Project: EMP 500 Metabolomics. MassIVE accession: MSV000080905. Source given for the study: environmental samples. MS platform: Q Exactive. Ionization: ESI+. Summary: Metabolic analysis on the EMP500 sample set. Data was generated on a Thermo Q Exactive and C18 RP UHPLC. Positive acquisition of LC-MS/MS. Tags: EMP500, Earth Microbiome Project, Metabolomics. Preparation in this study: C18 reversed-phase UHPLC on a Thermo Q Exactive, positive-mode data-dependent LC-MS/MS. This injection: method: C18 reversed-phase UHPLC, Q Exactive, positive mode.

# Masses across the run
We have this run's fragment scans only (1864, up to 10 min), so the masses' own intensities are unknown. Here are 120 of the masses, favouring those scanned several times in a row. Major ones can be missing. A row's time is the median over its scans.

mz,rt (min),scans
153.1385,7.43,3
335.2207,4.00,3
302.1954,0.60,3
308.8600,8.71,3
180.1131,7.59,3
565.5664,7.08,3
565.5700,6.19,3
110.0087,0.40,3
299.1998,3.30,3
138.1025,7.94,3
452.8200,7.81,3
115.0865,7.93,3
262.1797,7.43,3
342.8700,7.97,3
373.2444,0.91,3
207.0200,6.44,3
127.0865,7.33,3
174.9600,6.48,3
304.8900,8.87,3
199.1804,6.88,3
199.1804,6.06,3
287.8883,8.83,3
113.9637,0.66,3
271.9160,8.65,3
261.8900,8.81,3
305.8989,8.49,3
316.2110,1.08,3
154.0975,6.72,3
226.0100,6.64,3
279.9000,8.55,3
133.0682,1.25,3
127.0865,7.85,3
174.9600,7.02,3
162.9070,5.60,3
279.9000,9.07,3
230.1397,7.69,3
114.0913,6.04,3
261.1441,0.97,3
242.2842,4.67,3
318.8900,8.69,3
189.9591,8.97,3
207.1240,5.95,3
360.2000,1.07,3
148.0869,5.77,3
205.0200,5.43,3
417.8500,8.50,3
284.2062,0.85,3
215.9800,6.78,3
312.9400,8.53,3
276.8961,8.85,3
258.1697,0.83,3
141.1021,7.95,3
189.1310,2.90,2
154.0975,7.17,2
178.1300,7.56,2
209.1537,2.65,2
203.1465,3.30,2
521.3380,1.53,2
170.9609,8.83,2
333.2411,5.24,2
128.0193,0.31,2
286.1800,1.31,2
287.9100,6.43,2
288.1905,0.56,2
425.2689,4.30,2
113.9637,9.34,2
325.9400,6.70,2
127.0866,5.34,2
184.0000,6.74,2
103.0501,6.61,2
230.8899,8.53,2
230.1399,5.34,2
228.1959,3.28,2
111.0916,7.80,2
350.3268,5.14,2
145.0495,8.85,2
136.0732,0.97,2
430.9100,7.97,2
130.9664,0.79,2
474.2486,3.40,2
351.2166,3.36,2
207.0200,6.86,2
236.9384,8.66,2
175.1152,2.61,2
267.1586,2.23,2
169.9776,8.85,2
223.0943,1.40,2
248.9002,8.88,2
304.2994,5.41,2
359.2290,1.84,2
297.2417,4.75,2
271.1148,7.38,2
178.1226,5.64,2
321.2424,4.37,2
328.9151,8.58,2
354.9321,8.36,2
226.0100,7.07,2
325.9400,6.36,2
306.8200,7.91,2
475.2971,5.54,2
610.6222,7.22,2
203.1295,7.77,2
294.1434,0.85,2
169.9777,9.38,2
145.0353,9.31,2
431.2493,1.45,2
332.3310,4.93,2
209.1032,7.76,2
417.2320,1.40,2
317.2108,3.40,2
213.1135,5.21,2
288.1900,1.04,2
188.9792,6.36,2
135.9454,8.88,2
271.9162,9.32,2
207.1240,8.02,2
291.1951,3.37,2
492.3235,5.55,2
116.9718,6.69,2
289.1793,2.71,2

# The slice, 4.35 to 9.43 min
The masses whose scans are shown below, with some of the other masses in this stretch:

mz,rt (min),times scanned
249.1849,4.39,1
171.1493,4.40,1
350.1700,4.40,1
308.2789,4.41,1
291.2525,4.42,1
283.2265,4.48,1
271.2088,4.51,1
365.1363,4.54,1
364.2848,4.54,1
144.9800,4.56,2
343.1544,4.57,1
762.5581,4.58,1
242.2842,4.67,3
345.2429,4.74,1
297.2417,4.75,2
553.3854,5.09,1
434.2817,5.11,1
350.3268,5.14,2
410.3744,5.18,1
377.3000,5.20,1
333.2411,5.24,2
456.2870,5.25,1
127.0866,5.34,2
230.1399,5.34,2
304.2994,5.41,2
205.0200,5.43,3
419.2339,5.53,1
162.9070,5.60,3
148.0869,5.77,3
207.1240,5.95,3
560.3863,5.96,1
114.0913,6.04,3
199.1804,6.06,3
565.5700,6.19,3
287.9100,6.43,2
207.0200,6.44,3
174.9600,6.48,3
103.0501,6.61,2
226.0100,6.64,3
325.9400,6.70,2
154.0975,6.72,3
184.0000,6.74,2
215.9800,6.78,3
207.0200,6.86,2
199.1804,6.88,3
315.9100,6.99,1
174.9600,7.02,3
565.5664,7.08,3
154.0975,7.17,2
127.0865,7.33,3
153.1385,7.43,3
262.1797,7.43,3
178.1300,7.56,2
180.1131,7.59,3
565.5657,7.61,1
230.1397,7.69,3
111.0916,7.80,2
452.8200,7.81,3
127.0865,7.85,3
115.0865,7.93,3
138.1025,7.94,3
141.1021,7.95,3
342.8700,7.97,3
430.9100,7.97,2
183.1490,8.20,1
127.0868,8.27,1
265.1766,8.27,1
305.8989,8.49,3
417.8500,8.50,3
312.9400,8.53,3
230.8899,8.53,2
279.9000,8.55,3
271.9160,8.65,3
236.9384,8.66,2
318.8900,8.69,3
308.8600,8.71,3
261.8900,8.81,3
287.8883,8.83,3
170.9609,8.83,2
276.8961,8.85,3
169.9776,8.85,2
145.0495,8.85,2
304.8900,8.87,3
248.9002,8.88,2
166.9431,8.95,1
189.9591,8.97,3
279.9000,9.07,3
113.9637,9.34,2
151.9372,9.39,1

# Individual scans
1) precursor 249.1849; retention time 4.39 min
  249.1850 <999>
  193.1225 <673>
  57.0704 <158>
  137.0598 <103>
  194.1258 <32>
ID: Likely 3',5'-Bis(tert-butyl)-4'-hydroxyacetophenone, CC(=O)c1cc(C(C)(C)C)c(O)c(C(C)(C)C)c1 (C16H24O2, [M+H]+). Confidence 0.76.
Annotated peaks:
m/z 249.1850 C16H25O2+ precursor
m/z 193.1225 C12H17O2+ (*c1cc(C(C)=O)cc(C(C)(C)C)c1O)
m/z 137.0598 C8H9O2+
m/z 57.0704 C4H9+ (*C(C)(C)C)
Chance of each structure for C16H24O2 [M+H]+:
0.76 3',5'-Bis(tert-butyl)-4'-hydroxyacetophenone, CC(=O)c1cc(C(C)(C)C)c(O)c(C(C)(C)C)c1
0.03 1-(3,5-ditert-butyl-2-hydroxyphenyl)ethanone, CC(=O)c1cc(C(C)(C)C)cc(C(C)(C)C)c1O
0.03 7-tert-butyl-2,2,8-trimethyl-3,4-dihydrochromen-6-ol, Cc1c2c(cc(O)c1C(C)(C)C)CCC(C)(C)O2
0.18 none of these

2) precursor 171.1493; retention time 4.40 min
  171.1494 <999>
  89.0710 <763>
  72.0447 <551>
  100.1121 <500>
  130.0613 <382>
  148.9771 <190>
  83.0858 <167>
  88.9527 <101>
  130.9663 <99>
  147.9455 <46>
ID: Likely formula C9H18N2O ([M+H]+, ion C9H19N2O+). Confidence 0.91.
Annotated peaks:
m/z 171.1494 C9H19N2O+ precursor
m/z 100.1121 C6H14N+ loss of C3H5NO
m/z 89.0710 C3H9N2O+ loss of C6H10
m/z 83.0858 C6H11+ loss of C3H8N2O
m/z 72.0447 C3H6NO+ loss of C6H13N

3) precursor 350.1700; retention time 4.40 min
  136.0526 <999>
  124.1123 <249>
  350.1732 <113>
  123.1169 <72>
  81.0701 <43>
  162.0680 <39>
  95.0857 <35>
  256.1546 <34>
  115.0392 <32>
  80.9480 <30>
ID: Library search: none. Candidate ion formulas, none certain: C17H24N3O5+, score 0.35. By mass alone: 124.1123 C8H14N+, 123.1169 C9H15+.

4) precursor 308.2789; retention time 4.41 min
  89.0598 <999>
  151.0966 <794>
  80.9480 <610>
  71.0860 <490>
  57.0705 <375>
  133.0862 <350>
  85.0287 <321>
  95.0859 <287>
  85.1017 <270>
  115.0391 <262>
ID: Ion formula probably C16H38NO4+. Confidence 0.77.
Annotated peaks:
m/z 151.0966 C6H15O4+
m/z 95.0859 C7H11+
m/z 85.1017 C6H13+
m/z 85.0287 C4H5O2+
m/z 71.0860 C5H11+
m/z 57.0705 C4H9+
Chance of each structure for C16H34O4 [M+NH4]+:
0.34 2-[2-(2-decoxyethoxy)ethoxy]ethanol, CCCCCCCCCCOCCOCCOCCO
0.04 2-[2-[2-(8-methylnonoxy)ethoxy]ethoxy]ethanol, CC(C)CCCCCCCOCCOCCOCCO
0.62 none of these

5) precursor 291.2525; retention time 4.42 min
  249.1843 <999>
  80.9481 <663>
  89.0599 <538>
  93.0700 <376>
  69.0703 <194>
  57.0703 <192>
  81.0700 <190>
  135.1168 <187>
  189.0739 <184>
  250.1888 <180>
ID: Likely formula C16H34O4 ([M+H]+, ion C16H35O4+). This scan alone may not settle the call. Confidence 0.71.
Annotated peaks:
m/z 135.1168 C10H15+
m/z 93.0700 C7H9+
m/z 81.0700 C6H9+
m/z 69.0703 C5H9+
m/z 57.0703 C4H9+
Chance of each structure for C16H34O4 [M+H]+:
0.26 2-[2-(2-decoxyethoxy)ethoxy]ethanol, CCCCCCCCCCOCCOCCOCCO
0.05 2-[2-[2-(3-methylnonoxy)ethoxy]ethoxy]ethanol, CCCCCCC(C)CCOCCOCCOCCO
0.03 2-[2-[2-(7-methylnonoxy)ethoxy]ethoxy]ethanol, CCC(C)CCCCCCOCCOCCOCCO
0.66 none of these

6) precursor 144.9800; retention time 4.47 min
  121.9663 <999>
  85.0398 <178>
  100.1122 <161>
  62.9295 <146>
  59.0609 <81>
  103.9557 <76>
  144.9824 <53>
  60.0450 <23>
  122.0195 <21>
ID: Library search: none. No confident formula.

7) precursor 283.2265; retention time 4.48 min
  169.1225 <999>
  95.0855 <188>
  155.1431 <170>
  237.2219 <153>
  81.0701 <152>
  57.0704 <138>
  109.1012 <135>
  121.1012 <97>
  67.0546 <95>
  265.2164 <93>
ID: A weak lead: FA 17:2;O, C17H30O3, [M+H]+. Confidence 0.51.
Annotated peaks:
m/z 265.2164 C17H29O2+ loss of H2O
m/z 237.2219 C16H29O+ loss of CH2O2
m/z 169.1225 C10H17O2+
m/z 155.1431 C10H19O+
m/z 121.1012 C9H13+
m/z 109.1012 C8H13+
m/z 95.0855 C7H11+
m/z 81.0701 C6H9+
m/z 67.0546 C5H7+
m/z 57.0704 C4H9+

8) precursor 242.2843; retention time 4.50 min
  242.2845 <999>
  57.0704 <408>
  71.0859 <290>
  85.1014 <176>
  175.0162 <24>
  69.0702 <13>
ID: Ion formula C16H36N+; adduct and structure open. Confidence 1.00.
Annotated peaks:
m/z 242.2845 C16H36N+ precursor
m/z 85.1014 C6H13+
m/z 71.0859 C5H11+
m/z 57.0704 C4H9+

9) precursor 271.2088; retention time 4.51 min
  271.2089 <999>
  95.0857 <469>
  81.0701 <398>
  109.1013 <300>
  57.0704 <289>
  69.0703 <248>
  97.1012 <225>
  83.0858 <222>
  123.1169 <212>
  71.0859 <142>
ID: Likely formula C16H30OS ([M+H]+, ion C16H31OS+). This scan alone may not settle the call. Confidence 0.82.
Annotated peaks:
m/z 271.2089 C16H31OS+ precursor
m/z 123.1169 C9H15+
m/z 109.1013 C8H13+
m/z 97.1012 C7H13+
m/z 95.0857 C7H11+
m/z 83.0858 C6H11+
m/z 81.0701 C6H9+
m/z 71.0859 C5H11+
m/z 69.0703 C5H9+
m/z 57.0704 C4H9+

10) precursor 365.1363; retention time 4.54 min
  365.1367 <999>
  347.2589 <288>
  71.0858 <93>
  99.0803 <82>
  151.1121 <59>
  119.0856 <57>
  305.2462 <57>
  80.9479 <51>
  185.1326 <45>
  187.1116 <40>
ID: Ion formula probably C20H22NaO5+. Confidence 0.63.
Annotated peaks:
m/z 365.1367 C20H22NaO5+ precursor
m/z 187.1116 C13H15O+
m/z 185.1326 C14H17+
m/z 151.1121 C10H15O+
m/z 119.0856 C9H11+
m/z 99.0803 C6H11O+
m/z 71.0858 C5H11+

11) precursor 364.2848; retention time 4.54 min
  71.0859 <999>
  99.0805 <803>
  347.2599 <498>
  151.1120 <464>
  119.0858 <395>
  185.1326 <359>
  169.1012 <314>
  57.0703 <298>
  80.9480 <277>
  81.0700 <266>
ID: A weak lead: FA 20:5;O ethyl ester, C22H34O3, [M+NH4]+. Confidence 0.65.
Annotated peaks:
m/z 347.2599 C22H35O3+ loss of NH3
m/z 185.1326 C14H17+
m/z 169.1012 C13H13+
m/z 151.1120 C10H15O+
m/z 119.0858 C9H11+
m/z 99.0805 C6H11O+
m/z 81.0700 C6H9+
m/z 71.0859 C5H11+
m/z 57.0703 C4H9+

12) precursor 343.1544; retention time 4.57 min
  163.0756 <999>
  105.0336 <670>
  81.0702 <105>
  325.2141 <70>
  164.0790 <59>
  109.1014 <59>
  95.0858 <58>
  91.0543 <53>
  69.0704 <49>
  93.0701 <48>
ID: Tentatively Di(propylene glycol) dibenzoate, CC(COCC(C)OC(=O)c1ccccc1)OC(=O)c1ccccc1 (C20H22O5, [M+H]+). Confidence 0.58. Likely class: Benzene and substituted derivatives.
Annotated peaks:
m/z 163.0756 C10H11O2+
m/z 109.1014 C8H13+
m/z 105.0336 C7H5O+
m/z 95.0858 C7H11+
m/z 93.0701 C7H9+
m/z 91.0543 C7H7+
m/z 81.0702 C6H9+
m/z 69.0704 C5H9+
Chance of each structure for C20H22O5 [M+H]+:
0.58 Di(propylene glycol) dibenzoate, CC(COCC(C)OC(=O)c1ccccc1)OC(=O)c1ccccc1
0.11 2-(2-benzoyloxypropoxy)propyl benzoate, CC(COC(=O)c1ccccc1)OCC(C)OC(=O)c1ccccc1
0.10 3-(3-benzoyloxypropoxy)propyl benzoate, O=C(OCCCOCCCOC(=O)c1ccccc1)c1ccccc1
0.09 2-(1-benzoyloxypropan-2-yloxy)propyl benzoate, CC(COC(=O)c1ccccc1)OC(C)COC(=O)c1ccccc1
0.12 none of these

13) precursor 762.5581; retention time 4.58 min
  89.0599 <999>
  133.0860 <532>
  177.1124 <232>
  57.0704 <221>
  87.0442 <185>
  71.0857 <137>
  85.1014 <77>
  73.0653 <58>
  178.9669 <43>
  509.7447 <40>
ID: Likely formula C37H76O14 ([M+NH4]+, ion C37H80NO14+). Confidence 0.85.
Annotated peaks:
m/z 177.1124 C8H17O4+
m/z 133.0860 C6H13O3+
m/z 89.0599 C4H9O2+
m/z 87.0442 C4H7O2+
m/z 85.1014 C6H13+
m/z 73.0653 C4H9O+
m/z 71.0857 C5H11+
m/z 57.0704 C4H9+
Chance of each structure for C37H76O14 [M+NH4]+:
0.48 CCCCCCCCCCCOCCOCCOCCOCCOCCOCCOCCOCCOCCOCCOCCOCCOCCO
0.52 none of these

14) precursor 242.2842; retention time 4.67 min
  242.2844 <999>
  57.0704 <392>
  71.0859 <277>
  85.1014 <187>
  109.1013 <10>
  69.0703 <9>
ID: Ion formula C16H36N+; adduct and structure open. Confidence 1.00.
Annotated peaks:
m/z 242.2844 C16H36N+ precursor
m/z 85.1014 C6H13+
m/z 71.0859 C5H11+
m/z 57.0704 C4H9+

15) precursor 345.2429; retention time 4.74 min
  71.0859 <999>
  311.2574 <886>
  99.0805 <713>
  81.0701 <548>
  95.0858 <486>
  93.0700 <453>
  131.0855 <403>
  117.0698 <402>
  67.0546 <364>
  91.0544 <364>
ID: Likely formula C22H32O3 ([M+H]+, ion C22H33O3+). This scan alone may not settle the call. Confidence 0.79.
Annotated peaks:
m/z 131.0855 C10H11+
m/z 117.0698 C9H9+
m/z 99.0805 C6H11O+
m/z 95.0858 C7H11+
m/z 93.0700 C7H9+
m/z 91.0544 C7H7+
m/z 81.0701 C6H9+
m/z 71.0859 C5H11+
m/z 67.0546 C5H7+

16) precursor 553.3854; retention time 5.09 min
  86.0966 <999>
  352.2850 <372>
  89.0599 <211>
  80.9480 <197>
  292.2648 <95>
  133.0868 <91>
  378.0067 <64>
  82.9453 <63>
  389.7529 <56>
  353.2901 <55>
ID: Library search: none. Candidate ion formulas, none certain: C30H53N2O7+, score 0.09. By mass alone: 133.0868 C6H13O3+, 89.0599 C4H9O2+, 86.0966 C5H12N+.

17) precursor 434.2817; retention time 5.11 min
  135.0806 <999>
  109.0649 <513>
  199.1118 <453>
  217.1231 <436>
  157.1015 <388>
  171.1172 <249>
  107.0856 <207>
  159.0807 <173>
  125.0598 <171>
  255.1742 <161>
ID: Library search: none. Candidate ion formulas, none certain: C25H41NO3P+, score 0.13. By mass alone: 171.1172 C13H15+, 157.1015 C12H13+, 109.0649 C7H9O+, 107.0856 C8H11+.

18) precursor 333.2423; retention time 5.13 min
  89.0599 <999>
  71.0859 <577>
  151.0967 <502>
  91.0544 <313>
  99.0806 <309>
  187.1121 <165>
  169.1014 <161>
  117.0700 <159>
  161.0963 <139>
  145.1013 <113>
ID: Likely formula C21H32O3 ([M+H]+, ion C21H33O3+). Confidence 0.87.
Annotated peaks:
m/z 187.1121 C13H15O+
m/z 169.1014 C13H13+
m/z 161.0963 C11H13O+
m/z 145.1013 C11H13+
m/z 117.0700 C9H9+
m/z 99.0806 C6H11O+
m/z 91.0544 C7H7+
m/z 71.0859 C5H11+

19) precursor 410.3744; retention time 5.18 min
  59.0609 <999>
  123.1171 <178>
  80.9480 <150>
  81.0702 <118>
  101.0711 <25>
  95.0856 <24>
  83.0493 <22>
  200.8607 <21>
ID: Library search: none. Candidate ion formulas, none certain: C24H48N3O2+, score 0.23. By mass alone: 123.1171 C9H15+, 81.0702 C6H9+, 59.0609 C2H7N2+.

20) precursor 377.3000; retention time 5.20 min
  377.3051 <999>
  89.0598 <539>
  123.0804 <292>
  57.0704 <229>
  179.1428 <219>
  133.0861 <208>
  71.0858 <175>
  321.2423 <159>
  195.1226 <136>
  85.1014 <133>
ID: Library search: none. No confident formula. By mass alone: 133.0861 C6H13O3+, 89.0598 C4H9O2+, 85.1014 C6H13+, 71.0858 C5H11+, 57.0704 C4H9+.

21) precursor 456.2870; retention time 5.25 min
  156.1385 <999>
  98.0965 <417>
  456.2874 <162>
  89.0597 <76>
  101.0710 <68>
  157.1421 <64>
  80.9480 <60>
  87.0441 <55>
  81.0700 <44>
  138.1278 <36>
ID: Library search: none. No confident formula. By mass alone: 156.1385 C9H18NO+, 101.0710 C4H9N2O+, 98.0965 C6H12N+, 89.0597 C4H9O2+, 87.0441 C4H7O2+.

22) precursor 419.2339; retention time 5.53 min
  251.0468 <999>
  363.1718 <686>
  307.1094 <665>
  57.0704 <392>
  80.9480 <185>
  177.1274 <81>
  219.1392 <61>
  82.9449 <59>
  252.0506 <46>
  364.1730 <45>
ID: [M+H]+ of C24H35O4P; a weak lead is CC(C)(C)c1ccc(OP(=O)(O)Oc2ccccc2C(C)(C)C)c(C(C)(C)C)c1 or something close to it. Confidence 0.50. Likely class: Organic phosphoric acids and derivatives.
Annotated peaks:
m/z 363.1718 C20H28O4P+ loss of C4H8
m/z 307.1094 C16H20O4P+
m/z 251.0468 C12H12O4P+
m/z 177.1274 C12H17O+
m/z 57.0704 C4H9+
Chance of each structure for C24H35O4P [M+H]+:
0.22 CC(C)(C)c1ccc(OP(=O)(O)Oc2ccccc2C(C)(C)C)c(C(C)(C)C)c1
0.05 CC(C)(C)c1ccc(OP(=O)(O)Oc2ccc(C(C)(C)C)cc2C(C)(C)C)cc1 (in silico)
0.73 none of these

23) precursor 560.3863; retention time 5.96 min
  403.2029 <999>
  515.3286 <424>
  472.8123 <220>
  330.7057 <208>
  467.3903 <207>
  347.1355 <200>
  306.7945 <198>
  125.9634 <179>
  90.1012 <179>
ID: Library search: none. Candidate ion formulas, none certain: C33H55NO4P+, score 0.15. Neutral losses: C2H7N to 515.3286.

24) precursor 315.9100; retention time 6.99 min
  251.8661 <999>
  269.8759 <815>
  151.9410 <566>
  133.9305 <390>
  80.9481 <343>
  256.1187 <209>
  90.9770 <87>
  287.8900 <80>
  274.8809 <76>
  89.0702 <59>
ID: Reads as inorganic or metal-containing ion. Confidence 0.80.

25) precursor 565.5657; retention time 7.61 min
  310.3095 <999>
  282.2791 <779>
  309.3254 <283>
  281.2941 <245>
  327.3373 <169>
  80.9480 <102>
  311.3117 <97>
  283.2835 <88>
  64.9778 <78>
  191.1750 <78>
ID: Likely N-[2-(hexadecanoylamino)ethyl]octadecanamide, CCCCCCCCCCCCCCCCCC(=O)NCCNC(=O)CCCCCCCCCCCCCCC or a close isomer (C36H72N2O2, [M+H]+). Confidence 0.71.
Annotated peaks:
m/z 327.3373 C20H43N2O+
m/z 310.3095 C20H40NO+
m/z 309.3254 C20H41N2+
m/z 282.2791 C18H36NO+
m/z 281.2941 C18H37N2+
m/z 191.1750 C9H23N2O2+

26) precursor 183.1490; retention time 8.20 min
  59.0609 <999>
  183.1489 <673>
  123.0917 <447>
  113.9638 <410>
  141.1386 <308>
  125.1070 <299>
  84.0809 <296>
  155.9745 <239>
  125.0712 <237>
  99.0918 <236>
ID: Ion formula probably C10H19N2O+. Confidence 0.69.
Annotated peaks:
m/z 183.1489 C10H19N2O+ precursor
m/z 141.1386 C8H17N2+ loss of C2H2O
m/z 125.1070 C7H13N2+ loss of C3H6O
m/z 125.0712 C6H9N2O+ loss of C4H10
m/z 123.0917 C7H11N2+ loss of C3H8O
m/z 99.0918 C5H11N2+ loss of C5H8O
m/z 84.0809 C5H10N+ loss of C5H9NO
m/z 59.0609 C2H7N2+

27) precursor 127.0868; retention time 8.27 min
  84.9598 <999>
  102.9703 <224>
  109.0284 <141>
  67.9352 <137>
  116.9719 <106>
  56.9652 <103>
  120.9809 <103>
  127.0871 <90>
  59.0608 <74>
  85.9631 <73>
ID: Likely formula C6H10N2O ([M+H]+, ion C6H11N2O+). Much of the strong signal is not assigned to this ion.

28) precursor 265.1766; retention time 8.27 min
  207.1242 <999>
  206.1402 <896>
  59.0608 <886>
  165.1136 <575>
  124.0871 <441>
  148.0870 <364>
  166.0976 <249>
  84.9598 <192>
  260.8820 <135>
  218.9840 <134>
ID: Ion formula probably C12H21N6O+. Another ion of the same compound would help confirm this. Confidence 0.76.
Annotated peaks:
m/z 207.1242 C10H15N4O+ loss of C2H6N2
m/z 206.1402 C10H16N5+ loss of C2H5NO
m/z 166.0976 C8H12N3O+ loss of C4H9N3
m/z 165.1136 C8H13N4+
m/z 148.0870 C8H10N3+
m/z 124.0871 C6H10N3+
m/z 59.0608 C2H7N2+

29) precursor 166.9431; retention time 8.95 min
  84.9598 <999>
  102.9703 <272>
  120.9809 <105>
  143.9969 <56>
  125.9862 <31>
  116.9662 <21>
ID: Reads as inorganic or metal-containing ion. Confidence 0.80.

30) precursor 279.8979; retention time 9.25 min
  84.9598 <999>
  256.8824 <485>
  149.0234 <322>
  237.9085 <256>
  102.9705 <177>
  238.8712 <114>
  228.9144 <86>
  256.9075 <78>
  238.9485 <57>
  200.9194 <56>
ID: Reads as inorganic or metal-containing ion. Confidence 0.80.

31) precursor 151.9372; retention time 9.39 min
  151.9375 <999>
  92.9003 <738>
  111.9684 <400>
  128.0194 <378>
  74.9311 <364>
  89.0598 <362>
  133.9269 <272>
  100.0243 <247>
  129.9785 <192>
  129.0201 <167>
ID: Reads as inorganic or metal-containing ion. Confidence 0.80.

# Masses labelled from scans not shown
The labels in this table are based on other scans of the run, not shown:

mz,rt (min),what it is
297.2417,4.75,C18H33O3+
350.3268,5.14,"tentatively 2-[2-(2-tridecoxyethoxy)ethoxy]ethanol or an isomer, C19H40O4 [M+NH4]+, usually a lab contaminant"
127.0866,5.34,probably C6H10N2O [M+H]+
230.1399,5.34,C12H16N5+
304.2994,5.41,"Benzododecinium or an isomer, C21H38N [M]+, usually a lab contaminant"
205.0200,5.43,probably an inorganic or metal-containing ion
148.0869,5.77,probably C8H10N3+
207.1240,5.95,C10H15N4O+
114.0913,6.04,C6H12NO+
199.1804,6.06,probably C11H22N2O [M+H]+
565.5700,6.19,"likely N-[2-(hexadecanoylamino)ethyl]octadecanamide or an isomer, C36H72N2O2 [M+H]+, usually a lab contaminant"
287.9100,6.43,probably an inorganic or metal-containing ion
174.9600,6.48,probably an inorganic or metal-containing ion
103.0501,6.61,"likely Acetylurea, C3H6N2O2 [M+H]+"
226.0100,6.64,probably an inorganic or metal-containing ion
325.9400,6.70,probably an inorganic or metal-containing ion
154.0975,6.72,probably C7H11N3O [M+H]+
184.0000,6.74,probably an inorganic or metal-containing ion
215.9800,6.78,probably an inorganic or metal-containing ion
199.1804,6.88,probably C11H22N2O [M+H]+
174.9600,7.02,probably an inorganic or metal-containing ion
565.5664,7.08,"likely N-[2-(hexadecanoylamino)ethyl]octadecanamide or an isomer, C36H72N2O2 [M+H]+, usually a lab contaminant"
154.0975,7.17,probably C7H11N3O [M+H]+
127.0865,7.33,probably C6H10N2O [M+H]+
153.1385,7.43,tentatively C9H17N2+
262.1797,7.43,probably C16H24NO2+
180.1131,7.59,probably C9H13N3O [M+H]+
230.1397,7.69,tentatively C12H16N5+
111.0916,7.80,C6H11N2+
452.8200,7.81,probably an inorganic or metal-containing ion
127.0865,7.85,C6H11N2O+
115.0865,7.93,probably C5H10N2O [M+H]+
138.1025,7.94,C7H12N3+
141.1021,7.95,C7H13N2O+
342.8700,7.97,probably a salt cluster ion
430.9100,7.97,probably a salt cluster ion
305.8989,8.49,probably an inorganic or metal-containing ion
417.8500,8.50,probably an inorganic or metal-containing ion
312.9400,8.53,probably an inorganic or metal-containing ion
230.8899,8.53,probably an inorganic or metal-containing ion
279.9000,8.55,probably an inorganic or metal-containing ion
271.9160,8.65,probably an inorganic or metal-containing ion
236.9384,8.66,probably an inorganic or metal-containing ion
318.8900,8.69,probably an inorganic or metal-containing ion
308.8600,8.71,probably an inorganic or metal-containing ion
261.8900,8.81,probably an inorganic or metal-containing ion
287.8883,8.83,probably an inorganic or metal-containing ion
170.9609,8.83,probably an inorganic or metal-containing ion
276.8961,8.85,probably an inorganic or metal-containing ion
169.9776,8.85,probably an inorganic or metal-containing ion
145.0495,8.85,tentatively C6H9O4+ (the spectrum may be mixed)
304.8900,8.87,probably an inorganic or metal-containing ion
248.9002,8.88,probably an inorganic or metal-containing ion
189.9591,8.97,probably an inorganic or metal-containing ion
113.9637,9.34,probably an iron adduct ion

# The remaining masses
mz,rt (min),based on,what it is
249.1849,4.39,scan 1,"likely 3',5'-Bis(tert-butyl)-4'-hydroxyacetophenone, C16H24O2 [M+H]+, usually a lab contaminant"
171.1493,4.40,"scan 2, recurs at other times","probably C9H18N2O [M+H]+ (perhaps background, or a peak's tail)"
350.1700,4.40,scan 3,not assigned
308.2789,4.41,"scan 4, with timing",probably [M+NH4]+ of the molecule that gives 291.2525 (C16H34O4)
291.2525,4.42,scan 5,probably C16H34O4 [M+H]+
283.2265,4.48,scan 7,"tentatively FA 17:2;O, C17H30O3 [M+H]+"
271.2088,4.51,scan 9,probably C16H30OS [M+H]+
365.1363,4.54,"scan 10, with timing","probably [M+Na]+ of the molecule that gives 343.1544 (tentatively Di(propylene glycol) dibenzoate), usually a lab contaminant"
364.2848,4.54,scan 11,"tentatively FA 20:5;O ethyl ester, C22H34O3 [M+NH4]+"
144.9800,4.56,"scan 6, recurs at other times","not assigned (perhaps background, or a peak's tail)"
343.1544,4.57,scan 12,"tentatively Di(propylene glycol) dibenzoate, C20H22O5 [M+H]+, usually a lab contaminant"
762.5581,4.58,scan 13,probably C37H76O14 [M+NH4]+
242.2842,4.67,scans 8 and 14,C16H36N+
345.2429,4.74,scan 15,probably C22H32O3 [M+H]+
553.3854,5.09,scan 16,not assigned
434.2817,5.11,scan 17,not assigned
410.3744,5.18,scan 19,not assigned
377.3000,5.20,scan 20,not assigned
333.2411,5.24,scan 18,probably C21H32O3 [M+H]+
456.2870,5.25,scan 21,not assigned
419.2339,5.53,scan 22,"tentatively CC(C)(C)c1ccc(OP(=O)(O)Oc2ccccc2C(C)(C)C)c(C(C)(C)C)c1 or an isomer, C24H35O4P [M+H]+, usually a lab contaminant"
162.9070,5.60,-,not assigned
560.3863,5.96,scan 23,not assigned
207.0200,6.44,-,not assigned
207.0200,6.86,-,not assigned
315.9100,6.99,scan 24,probably an inorganic or metal-containing ion
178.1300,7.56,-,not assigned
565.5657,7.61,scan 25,"likely N-[2-(hexadecanoylamino)ethyl]octadecanamide or an isomer, C36H72N2O2 [M+H]+, usually a lab contaminant"
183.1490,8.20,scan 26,tentatively C10H19N2O+
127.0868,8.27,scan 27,probably C6H10N2O [M+H]+ (the spectrum may be mixed)
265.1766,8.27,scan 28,tentatively C12H21N6O+
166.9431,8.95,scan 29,probably an inorganic or metal-containing ion
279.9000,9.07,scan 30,probably an inorganic or metal-containing ion
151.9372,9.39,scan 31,probably an inorganic or metal-containing ion

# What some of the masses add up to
- At 4.42 min, 2 masses probably come from one molecule, C16H34O4: 291.2525 [M+H]+ and 308.2789 [M+NH4]+.
- At 4.57 min, 2 masses probably come from one molecule, tentatively Di(propylene glycol) dibenzoate (C20H22O5), usually a lab contaminant: 343.1544 [M+H]+ and 365.1363 [M+Na]+.